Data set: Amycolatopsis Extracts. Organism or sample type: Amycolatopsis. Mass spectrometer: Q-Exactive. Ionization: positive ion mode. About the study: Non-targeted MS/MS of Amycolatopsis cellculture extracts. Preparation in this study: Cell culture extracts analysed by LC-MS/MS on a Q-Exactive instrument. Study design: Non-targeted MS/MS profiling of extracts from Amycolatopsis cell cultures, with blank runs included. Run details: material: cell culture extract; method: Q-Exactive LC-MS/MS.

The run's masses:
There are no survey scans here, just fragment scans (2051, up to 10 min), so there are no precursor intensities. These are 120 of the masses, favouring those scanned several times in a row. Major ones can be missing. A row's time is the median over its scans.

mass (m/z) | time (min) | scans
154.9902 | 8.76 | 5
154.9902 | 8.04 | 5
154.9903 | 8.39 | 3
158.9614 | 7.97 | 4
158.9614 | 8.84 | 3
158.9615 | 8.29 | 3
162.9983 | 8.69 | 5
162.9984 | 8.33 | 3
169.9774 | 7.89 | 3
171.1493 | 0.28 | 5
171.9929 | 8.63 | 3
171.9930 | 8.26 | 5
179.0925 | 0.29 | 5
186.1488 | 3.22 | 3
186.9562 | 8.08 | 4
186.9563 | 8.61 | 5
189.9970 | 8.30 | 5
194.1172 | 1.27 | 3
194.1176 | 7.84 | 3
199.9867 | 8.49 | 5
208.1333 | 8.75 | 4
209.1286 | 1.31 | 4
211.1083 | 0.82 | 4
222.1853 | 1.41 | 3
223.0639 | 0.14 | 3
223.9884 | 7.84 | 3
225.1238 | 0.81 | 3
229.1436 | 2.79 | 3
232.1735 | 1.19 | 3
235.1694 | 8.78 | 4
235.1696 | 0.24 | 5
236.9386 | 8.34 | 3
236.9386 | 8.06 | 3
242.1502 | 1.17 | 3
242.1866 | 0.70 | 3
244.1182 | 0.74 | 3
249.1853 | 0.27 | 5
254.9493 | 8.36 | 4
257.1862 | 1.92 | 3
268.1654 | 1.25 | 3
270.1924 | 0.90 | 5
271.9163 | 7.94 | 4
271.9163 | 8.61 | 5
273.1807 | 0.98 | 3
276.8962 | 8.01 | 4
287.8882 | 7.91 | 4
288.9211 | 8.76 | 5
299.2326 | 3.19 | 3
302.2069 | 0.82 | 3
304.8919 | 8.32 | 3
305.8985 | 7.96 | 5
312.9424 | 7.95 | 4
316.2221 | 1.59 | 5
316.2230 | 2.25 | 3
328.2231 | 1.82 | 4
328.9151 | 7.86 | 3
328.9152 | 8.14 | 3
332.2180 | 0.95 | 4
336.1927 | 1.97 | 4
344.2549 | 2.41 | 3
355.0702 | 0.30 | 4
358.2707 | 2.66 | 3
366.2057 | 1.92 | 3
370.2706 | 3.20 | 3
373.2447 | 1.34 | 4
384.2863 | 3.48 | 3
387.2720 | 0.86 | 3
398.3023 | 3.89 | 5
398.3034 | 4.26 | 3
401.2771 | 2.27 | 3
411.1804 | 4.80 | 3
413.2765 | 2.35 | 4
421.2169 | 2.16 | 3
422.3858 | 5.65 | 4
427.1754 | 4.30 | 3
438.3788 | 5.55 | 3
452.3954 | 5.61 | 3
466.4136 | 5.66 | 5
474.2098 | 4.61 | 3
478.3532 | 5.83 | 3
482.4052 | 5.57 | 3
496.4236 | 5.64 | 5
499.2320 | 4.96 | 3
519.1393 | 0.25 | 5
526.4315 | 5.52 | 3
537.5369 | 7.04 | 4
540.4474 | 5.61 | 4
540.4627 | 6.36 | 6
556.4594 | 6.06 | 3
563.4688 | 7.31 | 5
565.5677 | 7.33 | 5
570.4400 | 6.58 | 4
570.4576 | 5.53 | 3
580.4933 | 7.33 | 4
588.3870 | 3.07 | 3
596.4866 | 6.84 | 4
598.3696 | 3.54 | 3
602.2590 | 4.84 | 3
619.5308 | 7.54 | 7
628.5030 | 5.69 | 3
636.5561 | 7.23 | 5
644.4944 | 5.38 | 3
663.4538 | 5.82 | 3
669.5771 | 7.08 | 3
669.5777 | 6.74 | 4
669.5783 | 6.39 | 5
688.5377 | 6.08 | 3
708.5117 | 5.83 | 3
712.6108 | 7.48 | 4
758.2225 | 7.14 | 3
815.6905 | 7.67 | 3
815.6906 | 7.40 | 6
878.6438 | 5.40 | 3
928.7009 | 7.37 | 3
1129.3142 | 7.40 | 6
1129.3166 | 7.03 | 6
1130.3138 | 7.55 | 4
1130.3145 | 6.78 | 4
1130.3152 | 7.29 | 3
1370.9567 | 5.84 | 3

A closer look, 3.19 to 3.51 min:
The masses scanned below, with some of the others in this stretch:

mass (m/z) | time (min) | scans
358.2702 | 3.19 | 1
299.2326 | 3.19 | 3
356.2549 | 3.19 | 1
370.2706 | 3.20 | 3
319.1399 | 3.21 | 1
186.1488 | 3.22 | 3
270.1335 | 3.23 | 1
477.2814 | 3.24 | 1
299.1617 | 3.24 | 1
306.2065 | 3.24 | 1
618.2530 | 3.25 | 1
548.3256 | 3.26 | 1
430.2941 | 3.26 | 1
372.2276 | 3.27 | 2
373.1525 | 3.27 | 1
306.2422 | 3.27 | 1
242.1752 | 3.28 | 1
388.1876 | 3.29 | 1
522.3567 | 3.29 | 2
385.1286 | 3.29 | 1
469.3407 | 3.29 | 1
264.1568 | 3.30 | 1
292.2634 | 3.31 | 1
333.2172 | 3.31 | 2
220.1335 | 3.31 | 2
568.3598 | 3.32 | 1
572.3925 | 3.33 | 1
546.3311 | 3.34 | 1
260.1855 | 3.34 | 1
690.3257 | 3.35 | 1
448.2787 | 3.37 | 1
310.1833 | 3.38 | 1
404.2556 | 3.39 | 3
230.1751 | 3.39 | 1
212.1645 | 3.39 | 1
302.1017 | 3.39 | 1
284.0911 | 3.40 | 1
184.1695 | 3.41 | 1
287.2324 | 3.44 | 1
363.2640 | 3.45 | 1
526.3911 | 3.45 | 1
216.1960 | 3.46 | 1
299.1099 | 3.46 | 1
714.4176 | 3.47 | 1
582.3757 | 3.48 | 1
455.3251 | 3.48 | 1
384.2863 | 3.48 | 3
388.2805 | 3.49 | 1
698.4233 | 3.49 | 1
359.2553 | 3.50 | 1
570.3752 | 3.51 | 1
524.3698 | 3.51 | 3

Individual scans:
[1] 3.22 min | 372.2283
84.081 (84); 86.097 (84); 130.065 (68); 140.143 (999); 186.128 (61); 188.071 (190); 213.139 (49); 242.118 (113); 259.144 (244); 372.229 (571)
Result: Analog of Leu-Trp (CC(C)CC(N)C(=O)NC(Cc1c[nH]c2ccccc12)C(=O)O); mass difference +54.0470, +C4H6. That gives C21H29N3O3 ([M+H]+). The scaffold is a hypothesis.
Annotated peaks:
  372.229: precursor
  259.144: C15H19N2O2+ loss of C6H11NO
  242.118: C15H16NO2+ loss of C6H14N2O
  213.139: C14H17N2+ loss of C7H13NO3
  188.071: C11H10NO2+ loss of C10H20N2O
  186.128: C13H16N+ loss of C8H14N2O3
  140.143: C9H18N+
  130.065: C9H8N+
  86.097: C5H12N+

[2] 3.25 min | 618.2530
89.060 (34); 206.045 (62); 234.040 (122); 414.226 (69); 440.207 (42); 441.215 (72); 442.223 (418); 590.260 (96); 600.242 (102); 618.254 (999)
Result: Candidate ion formulas, none certain: C35H40NO7S+ 0.20. Mass differences fit H2O to 600.242, CO to 590.260, C6H8O6 to 442.223. Low-mass fragments fit 89.060 C4H9O2+.

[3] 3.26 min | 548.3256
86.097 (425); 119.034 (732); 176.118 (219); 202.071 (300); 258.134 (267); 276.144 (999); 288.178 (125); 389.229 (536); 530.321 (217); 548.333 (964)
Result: Low-mass fragments fit 86.097 C5H12N+.

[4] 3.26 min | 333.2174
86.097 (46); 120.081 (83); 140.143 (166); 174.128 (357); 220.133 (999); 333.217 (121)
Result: C19H29N2O3+ fits the precursor's mass; [M+H]+ of C19H28N2O3. Structure not assigned.
Annotated peaks:
  333.217: precursor
  220.133: C13H18NO2+ loss of C6H11NO
  174.128: C12H16N+ loss of C7H13NO3
  140.143: C9H18N+ loss of C10H11NO3
  120.081: C8H10N+
  86.097: C5H12N+

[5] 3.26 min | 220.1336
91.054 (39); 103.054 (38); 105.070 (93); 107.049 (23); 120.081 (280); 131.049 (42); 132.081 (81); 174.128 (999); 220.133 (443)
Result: Composition C13H18NO2+; not identified further. Estimated probability 1.00. Class: Carboxylic acids and derivatives.
Annotated peaks:
  220.133: precursor
  174.128: C12H16N+ loss of CH2O2
  132.081: C9H10N+ loss of C4H8O2
  131.049: C9H7O+ loss of C4H11NO
  120.081: C8H10N+ loss of C5H8O2
  105.070: C8H9+ loss of C5H9NO2

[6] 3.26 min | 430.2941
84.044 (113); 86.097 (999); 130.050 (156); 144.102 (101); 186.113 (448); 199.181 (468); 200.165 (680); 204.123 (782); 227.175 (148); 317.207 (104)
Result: Low-mass fragments fit 130.050 C5H8NO3+, 86.097 C5H12N+, 84.044 C4H6NO+.

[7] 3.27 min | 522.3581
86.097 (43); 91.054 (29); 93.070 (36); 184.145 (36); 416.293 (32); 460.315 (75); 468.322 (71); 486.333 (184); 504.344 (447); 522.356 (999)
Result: Candidate ion formulas, none certain: C26H53NO7P+ 0.54. The first would be C26H52NO7P as [M+H]+. Assuming C26H53NO7P+: assigned ions: 504.344 C26H51NO6P+, 486.333 C26H49NO5P+, 416.293 C22H43NO4P+, 93.070 C7H9+, 91.054 C7H7+, 86.097 C5H12N+.

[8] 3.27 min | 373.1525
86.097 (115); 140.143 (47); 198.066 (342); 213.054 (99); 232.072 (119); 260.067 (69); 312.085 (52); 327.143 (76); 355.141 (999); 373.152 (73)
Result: Ion C18H21N4O5+, likely [M+H]+ of C18H20N4O5; structure open. Estimated probability 0.92. Class: Carboxylic acids and derivatives.
Annotated peaks:
  373.152: precursor
  355.141: C18H19N4O4+ loss of H2O
  260.067: C12H10N3O4+ loss of C6H11NO
  232.072: C11H10N3O3+ loss of C7H11NO2
  198.066: C11H8N3O+ loss of C7H13NO4
  86.097: C5H12N+

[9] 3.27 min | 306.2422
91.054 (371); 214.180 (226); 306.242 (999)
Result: Ion C19H32NO2+, likely [M]+ of C19H32NO2; structure open. Estimated probability 0.87.
Possible structures (probability):
  C[N+](C)(CCCCCCCCCC(=O)O)Cc1ccccc1 as [M]+ (in silico) 0.16
  O=C(O)CCCCCCCCCCCNCc1ccccc1 as [M+H]+ (in silico) 0.03
  not listed 0.81
Annotated peaks:
  306.242: precursor
  214.180: C12H24NO2+ loss of C7H8
  91.054: C7H7+

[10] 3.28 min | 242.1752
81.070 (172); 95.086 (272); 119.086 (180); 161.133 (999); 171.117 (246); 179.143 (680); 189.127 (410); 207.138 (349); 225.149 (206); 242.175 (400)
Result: Composition C13H24NO3+; not identified further. Estimated probability 0.99.
Annotated peaks:
  242.175: precursor
  225.149: C13H21O3+ loss of NH3
  207.138: C13H19O2+ loss of H2O + NH3
  189.127: C13H17O+ loss of 2 H2O + NH3
  179.143: C12H19O+ loss of CH5NO2
  171.117: C13H15+
  161.133: C12H17+
  119.086: C9H11+
  95.086: C7H11+ loss of C6H13NO3
  81.070: C6H9+ loss of C7H15NO3

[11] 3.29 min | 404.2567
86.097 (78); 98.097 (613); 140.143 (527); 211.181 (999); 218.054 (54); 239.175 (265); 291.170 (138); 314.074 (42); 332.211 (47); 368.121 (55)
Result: Low-mass fragments fit 140.143 C9H18N+, 98.097 C6H12N+, 86.097 C5H12N+.

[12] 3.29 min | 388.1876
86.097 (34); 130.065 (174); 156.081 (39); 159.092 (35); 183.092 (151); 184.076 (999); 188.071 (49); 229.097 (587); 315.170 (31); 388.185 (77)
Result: Candidate ion formulas, none certain: C20H26N3O5+ 0.74. The first would be C20H25N3O5 as [M+H]+. Assuming C20H26N3O5+: peaks explained: 229.097 C13H13N2O2+, 188.071 C11H10NO2+, 184.076 C12H10NO+, 183.092 C12H11N2+, 130.065 C9H8N+.

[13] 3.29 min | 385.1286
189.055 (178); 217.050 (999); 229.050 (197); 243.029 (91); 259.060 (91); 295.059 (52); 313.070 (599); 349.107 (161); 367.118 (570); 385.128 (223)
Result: Ion C21H21O7+, likely [M+H]+ of C21H20O7; structure open. Estimated probability 0.79.
Annotated peaks:
  385.128: precursor
  367.118: C21H19O6+ loss of H2O
  349.107: C21H17O5+ loss of 2 H2O
  313.070: C17H13O6+ loss of C4H8O
  295.059: C17H11O5+ loss of C4H10O2
  259.060: C14H11O5+ loss of C7H10O2
  243.029: C13H7O5+ loss of C8H14O2
  229.050: C13H9O4+ loss of C8H12O3
  217.050: C12H9O4+ loss of C9H12O3
  189.055: C11H9O3+ loss of C10H12O4

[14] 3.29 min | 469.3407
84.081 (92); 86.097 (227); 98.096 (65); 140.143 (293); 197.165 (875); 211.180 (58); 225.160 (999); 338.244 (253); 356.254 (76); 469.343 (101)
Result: Best ion formula, uncertain: C24H45N4O5+. This spectrum alone may not be enough to confirm it. Estimated probability 0.60.
Possible structures for C24H44N4O5 [M+H]+ (probability):
  CCC(C)C(NC(=O)C(CC(C)C)NC(=O)C1CCCN1)C(=O)NC(CC(C)C)C(=O)OC 0.05
  COC(=O)C(CC(C)C)NC(=O)C(CC(C)C)NC(=O)C1CCCN1C(=O)C(N)CC(C)C (in silico) 0.05
  not listed 0.90
Annotated peaks:
  469.343: precursor
  356.254: C18H34N3O4+ loss of C6H11NO
  338.244: C18H32N3O3+ loss of C6H13NO2
  225.160: C12H21N2O2+
  211.180: C12H23N2O+
  197.165: C11H21N2O+
  140.143: C9H18N+
  98.096: C6H12N+
  86.097: C5H12N+
  84.081: C5H10N+

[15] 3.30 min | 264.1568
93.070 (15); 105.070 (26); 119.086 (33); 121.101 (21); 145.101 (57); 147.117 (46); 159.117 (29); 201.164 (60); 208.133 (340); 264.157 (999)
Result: Composition C13H23NNaO3+; not identified further. Another ion of the same compound would help confirm this. Estimated probability 0.97.
Annotated peaks:
  264.157: precursor
  208.133: C12H18NO2+
  159.117: C12H15+
  147.117: C11H15+
  145.101: C11H13+
  121.101: C9H13+ loss of C4H10NNaO3
  119.086: C9H11+
  105.070: C8H9+
  93.070: C7H9+ loss of C6H14NNaO3

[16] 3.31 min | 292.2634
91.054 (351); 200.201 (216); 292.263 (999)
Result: Ion C19H34NO+, likely [M+H]+ of C19H33NO; structure open. Estimated probability 0.85. Class: Benzene and substituted derivatives.
Annotated peaks:
  292.263: precursor
  200.201: C12H26NO+ loss of C7H8
  91.054: C7H7+

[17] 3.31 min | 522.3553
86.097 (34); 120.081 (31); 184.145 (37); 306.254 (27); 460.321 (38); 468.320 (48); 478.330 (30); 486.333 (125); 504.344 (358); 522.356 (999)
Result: Candidate ion formulas, none certain: C28H48N3O6+ 0.36; C31H49NNaO4+ 0.09. Mass differences fit H2O to 504.344, 2 H2O to 486.333. Low-mass fragments fit 120.081 C8H10N+, 86.097 C5H12N+.

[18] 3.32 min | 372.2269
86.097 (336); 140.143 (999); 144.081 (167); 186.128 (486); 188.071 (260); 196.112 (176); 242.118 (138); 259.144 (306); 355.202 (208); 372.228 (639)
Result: Ion C21H30N3O3+, likely [M+H]+ of C21H29N3O3; structure open. Estimated probability 0.85. Class: Carboxylic acids and derivatives.
Annotated peaks:
  372.228: precursor
  355.202: C21H27N2O3+ loss of NH3
  259.144: C15H19N2O2+ loss of C6H11NO
  242.118: C15H16NO2+ loss of C6H14N2O
  196.112: C14H14N+ loss of C7H16N2O3
  188.071: C11H10NO2+ loss of C10H20N2O
  186.128: C13H16N+ loss of C8H14N2O3
  144.081: C10H10N+
  140.143: C9H18N+
  86.097: C5H12N+

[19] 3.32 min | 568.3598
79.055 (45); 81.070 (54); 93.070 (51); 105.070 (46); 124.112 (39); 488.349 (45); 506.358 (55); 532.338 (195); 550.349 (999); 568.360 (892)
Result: Best ion formula, uncertain: C29H50N3O8+. Estimated probability 0.70.
Annotated peaks:
  568.360: precursor
  550.349: C29H48N3O7+ loss of H2O
  532.338: C29H46N3O6+ loss of 2 H2O
  506.358: C28H48N3O5+ loss of CH2O3
  488.349: C28H46N3O4+ loss of CH4O4
  105.070: C8H9+
  93.070: C7H9+
  81.070: C6H9+
  79.055: C6H7+

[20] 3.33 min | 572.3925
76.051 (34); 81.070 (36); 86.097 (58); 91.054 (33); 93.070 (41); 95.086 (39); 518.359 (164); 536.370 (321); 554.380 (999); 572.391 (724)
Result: Candidate ion formulas, none certain: C27H59NO9P+ 0.67; C29H54N3O8+ 0.21; C32H55NNaO6+ 0.09. The first would be C27H58NO9P as [M+H]+. Assuming C27H59NO9P+: fragments: 554.380 C27H57NO8P+, 536.370 C27H55NO7P+, 518.359 C27H53NO6P+, 93.070 C7H9+, 86.097 C5H12N+. Mass differences fit H2O to 554.380, 2 H2O to 536.370, 3 H2O to 518.359.

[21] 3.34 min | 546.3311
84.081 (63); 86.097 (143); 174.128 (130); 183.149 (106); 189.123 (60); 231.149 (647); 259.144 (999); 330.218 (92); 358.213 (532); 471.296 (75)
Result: Low-mass fragments fit 174.128 C12H16N+, 86.097 C5H12N+, 84.081 C5H10N+.

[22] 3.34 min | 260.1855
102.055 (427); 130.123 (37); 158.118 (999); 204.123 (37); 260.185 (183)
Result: Composition C13H26NO4+; not identified further. Estimated probability 0.97. Class: Carboxylic acids and derivatives.
Annotated peaks:
  260.185: precursor
  158.118: C8H16NO2+ loss of C5H10O2
  102.055: C4H8NO2+ loss of C9H18O2

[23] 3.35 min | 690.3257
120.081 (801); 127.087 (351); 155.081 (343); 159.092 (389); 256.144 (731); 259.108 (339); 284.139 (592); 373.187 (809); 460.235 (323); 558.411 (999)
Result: Ion C35H44N7O8+, likely [M+H]+ of C35H43N7O8; structure open. Estimated probability 0.98. Class: Polypeptides.
Possible structures for C35H43N7O8 [M+H]+ (probability):
  CC(=O)NC(C)C(=O)NC(Cc1ccccc1)C(=O)NCC(=O)N1CCCC1C(=O)NC(Cc1c[nH]c2ccccc12)C(=O)NC(C)C(=O)O (in silico) 0.16
  not listed 0.84
Annotated peaks:
  284.139: C16H18N3O2+
  259.108: C14H15N2O3+
  256.144: C15H18N3O+
  159.092: C10H11N2+
  155.081: C7H11N2O2+
  127.087: C6H11N2O+
  120.081: C8H10N+

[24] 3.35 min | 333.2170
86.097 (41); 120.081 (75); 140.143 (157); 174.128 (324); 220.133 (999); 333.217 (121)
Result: C19H29N2O3+ fits the precursor's mass; [M+H]+ of C19H28N2O3. Structure not assigned.
Annotated peaks:
  333.217: precursor
  220.133: C13H18NO2+ loss of C6H11NO
  174.128: C12H16N+ loss of C7H13NO3
  140.143: C9H18N+ loss of C10H11NO3
  120.081: C8H10N+
  86.097: C5H12N+

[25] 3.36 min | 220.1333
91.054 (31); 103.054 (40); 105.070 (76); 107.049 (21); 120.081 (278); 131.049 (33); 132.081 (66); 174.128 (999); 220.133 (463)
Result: Composition C13H18NO2+; not identified further. Estimated probability 1.00. Class: Carboxylic acids and derivatives.
Annotated peaks:
  220.133: precursor
  174.128: C12H16N+ loss of CH2O2
  132.081: C9H10N+ loss of C4H8O2
  120.081: C8H10N+ loss of C5H8O2
  105.070: C8H9+ loss of C5H9NO2
  103.054: C8H7+ loss of C5H11NO2

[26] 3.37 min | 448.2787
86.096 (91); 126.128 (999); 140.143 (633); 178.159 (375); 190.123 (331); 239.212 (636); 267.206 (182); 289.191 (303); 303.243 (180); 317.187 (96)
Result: Low-mass fragments fit 140.143 C9H18N+, 126.128 C8H16N+, 86.096 C5H12N+.

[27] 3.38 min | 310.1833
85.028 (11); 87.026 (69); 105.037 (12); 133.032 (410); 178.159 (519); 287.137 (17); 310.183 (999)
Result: Candidate ion formulas, none certain: C17H28NO2S+ 0.87. The first would be C17H27NO2S as [M+H]+. Assuming C17H28NO2S+: fragment formulas: 178.159 C12H20N+, 133.032 C5H9O2S+, 87.026 C4H7S+.

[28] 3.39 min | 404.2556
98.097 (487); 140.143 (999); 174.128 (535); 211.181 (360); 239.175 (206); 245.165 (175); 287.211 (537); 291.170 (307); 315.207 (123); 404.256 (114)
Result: Candidate ion formulas, none certain: C22H34N3O4+ 0.09. Low-mass fragments fit 174.128 C12H16N+, 140.143 C9H18N+, 98.097 C6H12N+.

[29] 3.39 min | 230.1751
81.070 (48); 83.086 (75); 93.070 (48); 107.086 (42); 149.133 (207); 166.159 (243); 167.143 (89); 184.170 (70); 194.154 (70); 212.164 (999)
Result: Ion C12H24NO3+, likely [M+H]+ of C12H23NO3; structure open. Estimated probability 0.98. Class: Fatty Acyls.
Possible structures for C12H23NO3 [M+H]+ (probability):
  12-amino-12-oxododecanoic acid, NC(=O)CCCCCCCCCCC(=O)O (in silico) 0.21
  not listed 0.79
Annotated peaks:
  212.164: C12H22NO2+ loss of H2O
  194.154: C12H20NO+ loss of 2 H2O
  184.170: C11H22NO+ loss of CH2O2
  167.143: C11H19O+ loss of CH5NO2
  166.159: C11H20N+ loss of CH2O2 + H2O
  149.133: C11H17+
  107.086: C8H11+
  93.070: C7H9+
  83.086: C6H11+ loss of C6H13NO3
  81.070: C6H9+ loss of C6H15NO3

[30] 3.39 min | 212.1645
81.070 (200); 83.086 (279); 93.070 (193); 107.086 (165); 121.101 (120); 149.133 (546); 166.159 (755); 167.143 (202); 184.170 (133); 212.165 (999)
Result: Elutes with scan 29, and the two masses fit one molecule, C12H23NO3, as [M+H]+ there and [M+H-H2O]+ here. The ion is then C12H22NO2+.
Annotated peaks:
  212.165: precursor
  184.170: C11H22NO+ loss of CO
  167.143: C11H19O+ loss of CH3NO
  166.159: C11H20N+ loss of CH2O2
  149.133: C11H17+ loss of CH5NO2
  121.101: C9H13+ loss of C3H9NO2
  107.086: C8H11+ loss of C4H11NO2
  93.070: C7H9+ loss of C5H13NO2
  83.086: C6H11+ loss of C6H11NO2
  81.070: C6H9+ loss of C6H13NO2

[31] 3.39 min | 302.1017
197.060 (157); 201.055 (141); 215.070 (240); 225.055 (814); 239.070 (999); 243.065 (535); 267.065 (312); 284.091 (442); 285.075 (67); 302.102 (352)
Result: [M+H]+ of C16H15NO5; a weak lead is Nanaomycin C, CC1OC(CC(N)=O)CC2=C1C(=O)c1c(O)cccc1C2=O or something close to it. Estimated probability 0.51.
Possible structures for C16H15NO5 [M+H]+ (probability):
  Nanaomycin C, CC1OC(CC(N)=O)CC2=C1C(=O)c1c(O)cccc1C2=O 0.25
  not listed 0.75
Annotated peaks:
  302.102: precursor
  285.075: C16H13O5+ loss of NH3
  284.091: C16H14NO4+ loss of H2O
  267.065: C16H11O4+ loss of H2O + NH3
  243.065: C14H11O4+ loss of C2H5NO
  239.070: C15H11O3+ loss of CH5NO2
  225.055: C14H9O3+ loss of C2H7NO2
  215.070: C13H11O3+ loss of C3H5NO2
  201.055: C12H9O3+ loss of C4H7NO2
  197.060: C13H9O2+ loss of C3H7NO3

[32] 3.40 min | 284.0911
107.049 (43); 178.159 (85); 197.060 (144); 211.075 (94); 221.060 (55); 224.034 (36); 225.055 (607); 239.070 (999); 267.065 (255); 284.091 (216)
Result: Elutes with scan 31, and the two masses fit one molecule, C16H15NO5, as [M+H]+ there and [M+H-H2O]+ here. The ion is then C16H14NO4+.
Annotated peaks:
  284.091: precursor
  267.065: C16H11O4+ loss of NH3
  239.070: C15H11O3+ loss of CH3NO
  225.055: C14H9O3+ loss of C2H5NO
  221.060: C15H9O2+ loss of CH5NO2
  211.075: C14H11O2+ loss of C2H3NO2
  197.060: C13H9O2+ loss of C3H5NO2
  107.049: C7H7O+ loss of C9H7NO3

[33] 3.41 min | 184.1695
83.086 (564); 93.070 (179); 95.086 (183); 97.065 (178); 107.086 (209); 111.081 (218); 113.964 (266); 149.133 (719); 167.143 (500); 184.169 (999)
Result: Composition C11H22NO+; not identified further. Estimated probability 1.00.
Annotated peaks:
  184.169: precursor
  167.143: C11H19O+ loss of NH3
  149.133: C11H17+ loss of H2O + NH3
  111.081: C7H11O+ loss of C4H11N
  107.086: C8H11+
  97.065: C6H9O+ loss of C5H13N
  95.086: C7H11+ loss of C4H11NO
  93.070: C7H9+
  83.086: C6H11+ loss of C5H11NO

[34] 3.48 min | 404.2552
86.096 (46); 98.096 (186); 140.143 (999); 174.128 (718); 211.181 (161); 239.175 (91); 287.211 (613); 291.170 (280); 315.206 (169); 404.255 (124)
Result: Candidate ion formulas, none certain: C22H34N3O4+ 0.47. Low-mass fragments fit 174.128 C12H16N+, 140.143 C9H18N+, 98.096 C6H12N+.

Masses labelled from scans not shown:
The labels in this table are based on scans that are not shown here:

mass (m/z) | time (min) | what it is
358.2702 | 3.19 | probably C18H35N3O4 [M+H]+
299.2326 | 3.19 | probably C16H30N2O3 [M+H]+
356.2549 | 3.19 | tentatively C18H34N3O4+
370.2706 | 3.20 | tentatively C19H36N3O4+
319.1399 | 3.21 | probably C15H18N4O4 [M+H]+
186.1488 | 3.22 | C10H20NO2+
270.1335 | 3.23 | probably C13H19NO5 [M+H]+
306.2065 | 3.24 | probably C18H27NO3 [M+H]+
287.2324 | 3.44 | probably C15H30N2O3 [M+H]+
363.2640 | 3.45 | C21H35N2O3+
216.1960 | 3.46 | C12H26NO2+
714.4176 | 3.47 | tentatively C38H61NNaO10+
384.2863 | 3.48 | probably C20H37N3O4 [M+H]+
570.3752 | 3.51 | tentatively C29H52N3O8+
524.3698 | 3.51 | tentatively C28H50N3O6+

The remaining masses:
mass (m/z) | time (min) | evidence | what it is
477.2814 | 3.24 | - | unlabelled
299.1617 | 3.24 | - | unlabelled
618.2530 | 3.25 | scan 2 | unlabelled
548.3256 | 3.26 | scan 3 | unlabelled
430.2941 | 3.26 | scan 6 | unlabelled
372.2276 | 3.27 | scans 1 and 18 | probably C21H29N3O3 [M+H]+
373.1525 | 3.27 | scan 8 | probably C18H20N4O5 [M+H]+
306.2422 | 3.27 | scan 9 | probably C19H32NO2 [M]+
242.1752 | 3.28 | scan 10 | C13H24NO3+
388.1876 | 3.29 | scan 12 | unlabelled
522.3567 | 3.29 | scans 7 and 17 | unlabelled
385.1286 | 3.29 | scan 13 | probably C21H20O7 [M+H]+
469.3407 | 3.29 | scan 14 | tentatively C24H45N4O5+
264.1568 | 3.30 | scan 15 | probably C13H23NNaO3+
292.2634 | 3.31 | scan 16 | probably C19H33NO [M+H]+
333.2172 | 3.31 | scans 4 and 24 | probably C19H28N2O3 [M+H]+
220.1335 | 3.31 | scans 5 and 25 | C13H18NO2+
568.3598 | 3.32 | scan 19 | tentatively C29H50N3O8+
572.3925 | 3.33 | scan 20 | unlabelled
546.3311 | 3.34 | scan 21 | unlabelled
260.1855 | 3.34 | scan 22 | C13H26NO4+
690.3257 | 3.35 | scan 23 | probably C35H43N7O8 [M+H]+
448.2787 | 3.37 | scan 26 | unlabelled
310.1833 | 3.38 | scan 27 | unlabelled
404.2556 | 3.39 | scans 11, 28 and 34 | unlabelled
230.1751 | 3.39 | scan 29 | probably C12H23NO3 [M+H]+
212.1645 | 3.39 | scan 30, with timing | probably [M+H-H2O]+ of the molecule that gives 230.1751 (C12H23NO3)
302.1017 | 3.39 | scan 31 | tentatively Nanaomycin C or an isomer, C16H15NO5 [M+H]+
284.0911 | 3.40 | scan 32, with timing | probably [M+H-H2O]+ of the molecule that gives 302.1017 (tentatively Nanaomycin C or an isomer)
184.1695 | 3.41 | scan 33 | C11H22NO+
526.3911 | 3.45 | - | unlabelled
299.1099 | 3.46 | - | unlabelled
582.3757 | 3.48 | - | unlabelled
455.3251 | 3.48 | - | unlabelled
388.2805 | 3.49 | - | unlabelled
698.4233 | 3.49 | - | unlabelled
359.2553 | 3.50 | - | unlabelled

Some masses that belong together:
- At 3.39 min, 2 masses probably come from one molecule, C12H23NO3: 230.1751 [M+H]+ and 212.1645 [M+H-H2O]+.
- At 3.39 min, 2 masses probably come from one molecule, tentatively Nanaomycin C or an isomer (C16H15NO5): 302.1017 [M+H]+ and 284.0911 [M+H-H2O]+.